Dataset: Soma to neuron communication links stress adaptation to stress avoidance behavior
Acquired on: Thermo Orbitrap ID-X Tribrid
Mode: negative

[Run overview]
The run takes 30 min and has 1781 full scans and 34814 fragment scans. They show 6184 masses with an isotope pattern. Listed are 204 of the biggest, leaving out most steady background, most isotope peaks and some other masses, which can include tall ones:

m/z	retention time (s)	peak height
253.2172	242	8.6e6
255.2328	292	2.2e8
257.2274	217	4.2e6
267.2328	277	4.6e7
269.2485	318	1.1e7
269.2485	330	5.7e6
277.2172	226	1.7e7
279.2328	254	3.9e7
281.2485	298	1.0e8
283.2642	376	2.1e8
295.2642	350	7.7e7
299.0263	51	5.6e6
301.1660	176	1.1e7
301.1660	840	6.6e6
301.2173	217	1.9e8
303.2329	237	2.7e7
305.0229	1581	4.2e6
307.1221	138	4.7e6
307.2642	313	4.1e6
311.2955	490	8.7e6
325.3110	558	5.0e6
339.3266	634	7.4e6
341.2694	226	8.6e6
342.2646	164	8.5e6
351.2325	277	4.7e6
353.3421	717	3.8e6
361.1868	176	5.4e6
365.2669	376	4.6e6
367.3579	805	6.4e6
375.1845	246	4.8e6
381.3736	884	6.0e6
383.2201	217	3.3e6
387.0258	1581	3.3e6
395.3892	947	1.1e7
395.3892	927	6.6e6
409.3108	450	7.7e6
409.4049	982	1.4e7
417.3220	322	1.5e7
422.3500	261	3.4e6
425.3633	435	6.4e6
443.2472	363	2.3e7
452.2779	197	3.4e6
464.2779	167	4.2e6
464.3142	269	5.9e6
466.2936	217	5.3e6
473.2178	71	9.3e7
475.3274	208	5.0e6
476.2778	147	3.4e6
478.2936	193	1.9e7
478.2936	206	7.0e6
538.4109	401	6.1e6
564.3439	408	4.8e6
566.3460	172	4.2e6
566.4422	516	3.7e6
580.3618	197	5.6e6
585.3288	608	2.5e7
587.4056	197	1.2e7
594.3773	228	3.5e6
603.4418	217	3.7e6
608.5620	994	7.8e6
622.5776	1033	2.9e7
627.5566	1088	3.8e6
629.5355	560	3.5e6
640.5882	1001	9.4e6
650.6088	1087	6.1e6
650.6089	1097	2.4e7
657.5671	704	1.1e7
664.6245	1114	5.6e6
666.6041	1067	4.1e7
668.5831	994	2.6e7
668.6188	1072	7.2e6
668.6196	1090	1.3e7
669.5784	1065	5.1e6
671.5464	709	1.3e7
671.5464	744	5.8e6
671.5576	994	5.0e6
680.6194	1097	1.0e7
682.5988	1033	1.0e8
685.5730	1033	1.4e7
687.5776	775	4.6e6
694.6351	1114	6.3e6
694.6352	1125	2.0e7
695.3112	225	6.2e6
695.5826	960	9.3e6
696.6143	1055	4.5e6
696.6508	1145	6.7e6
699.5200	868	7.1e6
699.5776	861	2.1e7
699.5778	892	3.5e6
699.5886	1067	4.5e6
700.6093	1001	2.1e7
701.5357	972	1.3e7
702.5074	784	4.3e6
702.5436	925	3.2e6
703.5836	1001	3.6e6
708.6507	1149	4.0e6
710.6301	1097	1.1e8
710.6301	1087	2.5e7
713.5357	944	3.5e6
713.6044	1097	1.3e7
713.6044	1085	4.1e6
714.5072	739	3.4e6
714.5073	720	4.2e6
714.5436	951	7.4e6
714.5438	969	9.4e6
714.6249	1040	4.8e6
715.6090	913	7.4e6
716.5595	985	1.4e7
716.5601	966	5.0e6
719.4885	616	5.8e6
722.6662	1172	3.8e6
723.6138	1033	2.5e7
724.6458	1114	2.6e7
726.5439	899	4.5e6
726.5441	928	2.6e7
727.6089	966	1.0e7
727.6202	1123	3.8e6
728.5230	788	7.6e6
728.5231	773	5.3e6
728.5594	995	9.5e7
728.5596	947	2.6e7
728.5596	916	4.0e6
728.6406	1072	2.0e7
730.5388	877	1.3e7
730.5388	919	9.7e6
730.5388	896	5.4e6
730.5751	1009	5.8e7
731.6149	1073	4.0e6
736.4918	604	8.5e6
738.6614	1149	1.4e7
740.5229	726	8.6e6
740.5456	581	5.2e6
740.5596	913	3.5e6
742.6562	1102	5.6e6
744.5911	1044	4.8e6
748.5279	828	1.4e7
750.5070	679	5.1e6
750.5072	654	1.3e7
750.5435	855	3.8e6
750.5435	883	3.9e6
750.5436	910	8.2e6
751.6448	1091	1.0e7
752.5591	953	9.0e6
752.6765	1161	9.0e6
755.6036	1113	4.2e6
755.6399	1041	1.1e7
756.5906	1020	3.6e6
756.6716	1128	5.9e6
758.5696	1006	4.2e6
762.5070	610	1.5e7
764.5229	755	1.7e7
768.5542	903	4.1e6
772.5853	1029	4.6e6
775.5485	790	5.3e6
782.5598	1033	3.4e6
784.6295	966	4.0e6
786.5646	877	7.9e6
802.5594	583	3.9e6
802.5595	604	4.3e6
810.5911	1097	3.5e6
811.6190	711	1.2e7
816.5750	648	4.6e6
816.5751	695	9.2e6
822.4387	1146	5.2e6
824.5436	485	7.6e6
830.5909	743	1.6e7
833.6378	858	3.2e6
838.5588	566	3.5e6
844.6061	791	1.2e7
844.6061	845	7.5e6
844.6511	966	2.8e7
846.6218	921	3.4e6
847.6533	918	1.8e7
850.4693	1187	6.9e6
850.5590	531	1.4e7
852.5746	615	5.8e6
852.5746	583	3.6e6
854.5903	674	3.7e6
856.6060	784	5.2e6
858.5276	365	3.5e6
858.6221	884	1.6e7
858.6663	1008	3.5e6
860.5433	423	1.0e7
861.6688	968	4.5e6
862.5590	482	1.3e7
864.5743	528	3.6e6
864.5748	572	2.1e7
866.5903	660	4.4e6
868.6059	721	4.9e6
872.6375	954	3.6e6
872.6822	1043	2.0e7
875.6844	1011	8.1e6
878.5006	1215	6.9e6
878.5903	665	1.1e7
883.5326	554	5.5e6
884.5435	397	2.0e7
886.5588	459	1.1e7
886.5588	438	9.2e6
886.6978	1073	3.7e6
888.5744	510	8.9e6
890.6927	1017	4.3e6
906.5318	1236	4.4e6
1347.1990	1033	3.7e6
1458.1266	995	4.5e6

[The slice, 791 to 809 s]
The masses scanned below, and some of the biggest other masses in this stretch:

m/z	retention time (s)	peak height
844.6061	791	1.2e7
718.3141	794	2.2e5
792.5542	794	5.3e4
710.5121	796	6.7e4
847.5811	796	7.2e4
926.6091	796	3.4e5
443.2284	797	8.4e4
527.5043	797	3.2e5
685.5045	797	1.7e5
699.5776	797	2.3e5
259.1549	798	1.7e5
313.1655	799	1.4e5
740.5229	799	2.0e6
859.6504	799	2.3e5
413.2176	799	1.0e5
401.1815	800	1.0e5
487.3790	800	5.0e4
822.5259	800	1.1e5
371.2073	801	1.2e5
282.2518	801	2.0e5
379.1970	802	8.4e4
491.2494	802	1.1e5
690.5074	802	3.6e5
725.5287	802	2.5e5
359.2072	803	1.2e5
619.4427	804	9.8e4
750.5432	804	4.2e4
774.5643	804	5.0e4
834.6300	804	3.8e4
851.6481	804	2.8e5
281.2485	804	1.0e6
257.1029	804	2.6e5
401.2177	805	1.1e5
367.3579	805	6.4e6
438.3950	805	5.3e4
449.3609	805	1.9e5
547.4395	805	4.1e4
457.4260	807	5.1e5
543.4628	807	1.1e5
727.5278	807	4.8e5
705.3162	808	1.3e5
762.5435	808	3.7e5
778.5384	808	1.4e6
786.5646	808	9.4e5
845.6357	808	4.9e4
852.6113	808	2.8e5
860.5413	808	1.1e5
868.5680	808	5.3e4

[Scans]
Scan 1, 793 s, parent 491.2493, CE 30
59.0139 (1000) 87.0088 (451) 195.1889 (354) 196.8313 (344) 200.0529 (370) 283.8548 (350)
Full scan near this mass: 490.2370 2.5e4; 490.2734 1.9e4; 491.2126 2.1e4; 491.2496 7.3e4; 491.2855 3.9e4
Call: Ion formula probably C23H39O11-. This scan alone may not settle the call.
Assigned peaks: 59.0139: C2H3O2- | 87.0088: C3H3O3-

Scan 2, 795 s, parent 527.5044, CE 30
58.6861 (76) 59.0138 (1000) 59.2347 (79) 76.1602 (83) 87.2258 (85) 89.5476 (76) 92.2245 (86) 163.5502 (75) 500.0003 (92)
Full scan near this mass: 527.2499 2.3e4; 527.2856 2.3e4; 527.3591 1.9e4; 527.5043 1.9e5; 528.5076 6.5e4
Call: Ion formula probably C33H67O4-. This scan alone may not settle the call.
Assigned peaks: 59.0138: C2H3O2-

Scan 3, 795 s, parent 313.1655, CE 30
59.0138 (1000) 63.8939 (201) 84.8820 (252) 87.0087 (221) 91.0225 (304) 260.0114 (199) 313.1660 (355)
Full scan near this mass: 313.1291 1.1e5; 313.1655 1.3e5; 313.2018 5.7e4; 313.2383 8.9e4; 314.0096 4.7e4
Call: Ion formula probably C16H25O6-. This scan alone may not settle the call. The spectrum may be mixed.
Assigned peaks: 59.0138: C2H3O2- | 87.0087: C3H3O3- | 313.1660: C16H25O6- (precursor)

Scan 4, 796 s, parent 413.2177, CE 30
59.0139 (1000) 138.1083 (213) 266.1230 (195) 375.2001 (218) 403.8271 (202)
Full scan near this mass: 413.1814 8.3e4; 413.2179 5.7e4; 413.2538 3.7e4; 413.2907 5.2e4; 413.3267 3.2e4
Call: Ion formula probably C21H33O8-. The spectrum may be mixed.
Assigned peaks: 59.0139: C2H3O2-

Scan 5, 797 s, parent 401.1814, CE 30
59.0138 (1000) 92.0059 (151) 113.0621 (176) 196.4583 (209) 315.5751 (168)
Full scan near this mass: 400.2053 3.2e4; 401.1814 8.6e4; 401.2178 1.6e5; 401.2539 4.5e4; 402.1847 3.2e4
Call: Ion formula probably C19H29O9-. The spectrum may be mixed.
Assigned peaks: 59.0138: C2H3O2-

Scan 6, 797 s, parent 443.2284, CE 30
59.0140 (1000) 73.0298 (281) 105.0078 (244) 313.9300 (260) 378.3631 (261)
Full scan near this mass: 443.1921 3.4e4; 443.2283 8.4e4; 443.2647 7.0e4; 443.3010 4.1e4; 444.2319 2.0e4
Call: Ion formula probably C22H35O9-. This ion alone may not settle the call. The spectrum may be mixed.
Assigned peaks: 59.0140: C2H3O2- | 73.0298: C3H5O2-

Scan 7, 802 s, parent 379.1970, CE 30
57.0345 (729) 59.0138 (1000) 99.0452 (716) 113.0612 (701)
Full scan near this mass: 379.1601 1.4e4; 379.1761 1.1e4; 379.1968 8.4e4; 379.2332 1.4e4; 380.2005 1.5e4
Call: The ion is C17H31O9-.
Assigned peaks: 57.0345: C3H5O- | 59.0138: C2H3O2- | 99.0452: C5H7O2- | 113.0612: C6H9O2-

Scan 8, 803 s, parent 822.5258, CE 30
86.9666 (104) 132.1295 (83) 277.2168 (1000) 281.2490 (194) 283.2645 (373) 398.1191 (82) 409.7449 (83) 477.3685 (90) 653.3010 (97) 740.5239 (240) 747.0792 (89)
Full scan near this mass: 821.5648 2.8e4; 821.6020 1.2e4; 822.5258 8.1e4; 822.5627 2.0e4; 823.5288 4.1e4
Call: Ion formula probably C43H78NNaO10P-. This ion alone may not settle the call.
Assigned peaks: 277.2168: C18H29O2- | 281.2490: C18H33O2- | 283.2645: C18H35O2- | 740.5239: C41H75NO8P- (C2H3NaO2 lost)

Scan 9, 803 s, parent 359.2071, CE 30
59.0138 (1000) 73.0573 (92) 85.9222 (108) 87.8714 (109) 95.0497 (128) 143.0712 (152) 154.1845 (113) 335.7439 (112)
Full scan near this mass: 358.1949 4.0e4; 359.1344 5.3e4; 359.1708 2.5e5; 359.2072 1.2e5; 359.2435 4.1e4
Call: Ion formula probably C18H31O7-. The spectrum may be mixed.
Assigned peaks: 59.0138: C2H3O2- | 95.0497: C6H7O- | 143.0712: C7H11O3-

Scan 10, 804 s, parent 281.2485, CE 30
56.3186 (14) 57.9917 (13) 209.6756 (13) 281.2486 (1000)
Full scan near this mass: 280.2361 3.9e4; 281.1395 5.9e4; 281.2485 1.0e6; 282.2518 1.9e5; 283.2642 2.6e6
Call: Ion formula probably C18H33O2-. This scan alone may not settle the call.

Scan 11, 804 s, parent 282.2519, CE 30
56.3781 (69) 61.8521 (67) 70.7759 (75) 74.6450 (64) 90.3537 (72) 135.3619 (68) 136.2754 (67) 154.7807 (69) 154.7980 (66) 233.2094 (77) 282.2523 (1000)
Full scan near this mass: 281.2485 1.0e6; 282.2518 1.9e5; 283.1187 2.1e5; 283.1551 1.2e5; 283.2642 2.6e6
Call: Ion formula probably C18H33O2-. What was isolated is the M+1 isotope of that ion.

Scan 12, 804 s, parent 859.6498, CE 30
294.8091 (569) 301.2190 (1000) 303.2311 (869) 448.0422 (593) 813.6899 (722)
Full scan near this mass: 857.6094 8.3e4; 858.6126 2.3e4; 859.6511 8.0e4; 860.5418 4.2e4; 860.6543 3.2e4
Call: Ion formula probably C48H91O12-. This scan alone may not settle the call.

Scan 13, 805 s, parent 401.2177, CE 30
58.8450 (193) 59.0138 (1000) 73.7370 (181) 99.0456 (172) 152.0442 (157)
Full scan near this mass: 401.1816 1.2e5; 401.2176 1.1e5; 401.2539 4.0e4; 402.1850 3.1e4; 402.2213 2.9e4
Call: The ion is C20H33O8-. The spectrum may be mixed.
Assigned peaks: 59.0138: C2H3O2- | 99.0456: C5H7O2-

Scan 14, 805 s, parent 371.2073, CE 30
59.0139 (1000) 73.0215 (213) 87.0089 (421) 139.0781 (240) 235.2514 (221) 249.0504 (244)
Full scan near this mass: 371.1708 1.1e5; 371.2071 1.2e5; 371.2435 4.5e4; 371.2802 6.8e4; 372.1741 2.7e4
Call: Ion formula probably C19H31O7-. The spectrum may be mixed.
Assigned peaks: 59.0139: C2H3O2- | 87.0089: C3H3O3-

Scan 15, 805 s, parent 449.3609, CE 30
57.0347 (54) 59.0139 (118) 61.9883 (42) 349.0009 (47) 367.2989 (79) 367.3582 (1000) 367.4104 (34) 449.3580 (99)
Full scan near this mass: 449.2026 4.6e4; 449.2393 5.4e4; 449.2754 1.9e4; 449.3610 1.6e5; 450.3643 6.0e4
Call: No confident match or formula.

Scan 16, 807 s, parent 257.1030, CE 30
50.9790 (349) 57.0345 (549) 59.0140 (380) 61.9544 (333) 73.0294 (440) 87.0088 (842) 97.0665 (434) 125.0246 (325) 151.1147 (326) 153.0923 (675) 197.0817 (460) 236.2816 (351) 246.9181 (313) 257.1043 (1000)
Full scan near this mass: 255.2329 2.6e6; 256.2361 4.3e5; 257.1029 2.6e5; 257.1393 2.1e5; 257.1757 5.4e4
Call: Ion formula probably C12H17O6-. The spectrum may be mixed.
Assigned peaks: 57.0345: C3H5O- | 59.0140: C2H3O2- | 73.0294: C3H5O2- | 87.0088: C3H3O3- | 97.0665: C6H9O- | 125.0246: C6H5O3- | 153.0923: C9H13O2- | 197.0817: C10H13O4- (C2H4O2 lost) | 257.1043: C12H17O6- (precursor)

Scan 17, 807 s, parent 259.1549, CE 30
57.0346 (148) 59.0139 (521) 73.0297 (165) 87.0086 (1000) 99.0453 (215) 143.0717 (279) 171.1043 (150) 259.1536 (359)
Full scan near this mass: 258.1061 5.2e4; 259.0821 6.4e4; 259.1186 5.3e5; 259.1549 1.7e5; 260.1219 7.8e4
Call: The ion is C13H23O5-.
Assigned peaks: 57.0346: C3H5O- | 59.0139: C2H3O2- | 73.0297: C3H5O2- | 87.0086: C3H3O3- | 99.0453: C5H7O2- | 143.0717: C7H11O3- | 259.1536: C13H23O5- (precursor)

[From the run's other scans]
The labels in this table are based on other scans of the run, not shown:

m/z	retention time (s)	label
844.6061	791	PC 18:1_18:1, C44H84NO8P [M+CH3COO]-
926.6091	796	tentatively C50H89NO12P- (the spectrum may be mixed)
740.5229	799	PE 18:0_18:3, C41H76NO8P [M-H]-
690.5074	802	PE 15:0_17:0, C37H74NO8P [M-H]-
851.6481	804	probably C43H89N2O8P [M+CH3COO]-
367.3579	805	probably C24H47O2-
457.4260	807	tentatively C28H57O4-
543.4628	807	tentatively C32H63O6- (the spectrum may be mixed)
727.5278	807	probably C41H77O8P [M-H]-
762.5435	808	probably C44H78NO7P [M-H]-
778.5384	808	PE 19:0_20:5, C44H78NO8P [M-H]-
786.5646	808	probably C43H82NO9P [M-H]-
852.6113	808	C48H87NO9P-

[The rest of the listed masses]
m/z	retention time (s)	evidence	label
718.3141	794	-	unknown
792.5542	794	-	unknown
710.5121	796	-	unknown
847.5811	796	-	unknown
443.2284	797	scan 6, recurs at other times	tentatively C22H35O9- (the spectrum may be mixed) (perhaps background, or a peak's tail)
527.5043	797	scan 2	tentatively C33H67O4-
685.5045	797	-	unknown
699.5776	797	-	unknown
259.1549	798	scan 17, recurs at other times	C13H23O5- (perhaps background, or a peak's tail)
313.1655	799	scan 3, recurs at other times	tentatively C16H25O6- (the spectrum may be mixed) (perhaps background, or a peak's tail)
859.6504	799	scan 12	tentatively C48H91O12-
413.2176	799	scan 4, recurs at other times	tentatively C21H33O8- (the spectrum may be mixed) (perhaps background, or a peak's tail)
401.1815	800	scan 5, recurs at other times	tentatively C19H29O9- (the spectrum may be mixed) (perhaps background, or a peak's tail)
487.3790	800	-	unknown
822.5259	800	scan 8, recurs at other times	tentatively C43H78NNaO10P- (perhaps background, or a peak's tail)
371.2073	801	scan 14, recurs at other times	tentatively C19H31O7- (the spectrum may be mixed) (perhaps background, or a peak's tail)
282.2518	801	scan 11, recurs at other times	perhaps an isotope peak of C18H33O2- (perhaps background, or a peak's tail)
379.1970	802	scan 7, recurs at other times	C17H31O9- (perhaps background, or a peak's tail)
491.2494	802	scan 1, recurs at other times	tentatively C23H39O11- (perhaps background, or a peak's tail)
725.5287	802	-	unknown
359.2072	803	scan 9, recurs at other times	tentatively C18H31O7- (the spectrum may be mixed) (perhaps background, or a peak's tail)
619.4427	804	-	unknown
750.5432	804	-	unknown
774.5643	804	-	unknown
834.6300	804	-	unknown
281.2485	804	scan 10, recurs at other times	tentatively C18H33O2- (perhaps background, or a peak's tail)
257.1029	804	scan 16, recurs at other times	tentatively C12H17O6- (the spectrum may be mixed) (perhaps background, or a peak's tail)
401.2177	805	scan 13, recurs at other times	C20H33O8- (the spectrum may be mixed) (perhaps background, or a peak's tail)
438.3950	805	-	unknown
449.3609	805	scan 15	unknown
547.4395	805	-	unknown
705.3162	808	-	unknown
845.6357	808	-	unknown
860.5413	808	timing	probably [M-H+CH3COONa]- of the molecule that gives 778.5384 (PE 19:0_20:5)
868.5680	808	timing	probably [M-H+CH3COONa]- of the molecule that gives 786.5646 (C43H82NO9P)

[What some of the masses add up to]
- At 808 s, 2 masses probably come from one molecule, PE 19:0_20:5 (C44H78NO8P): 778.5384 [M-H]- and 860.5413 [M-H+CH3COONa]-.
- At 808 s, 2 masses probably come from one molecule, C43H82NO9P: 786.5646 [M-H]- and 868.5680 [M-H+CH3COONa]-.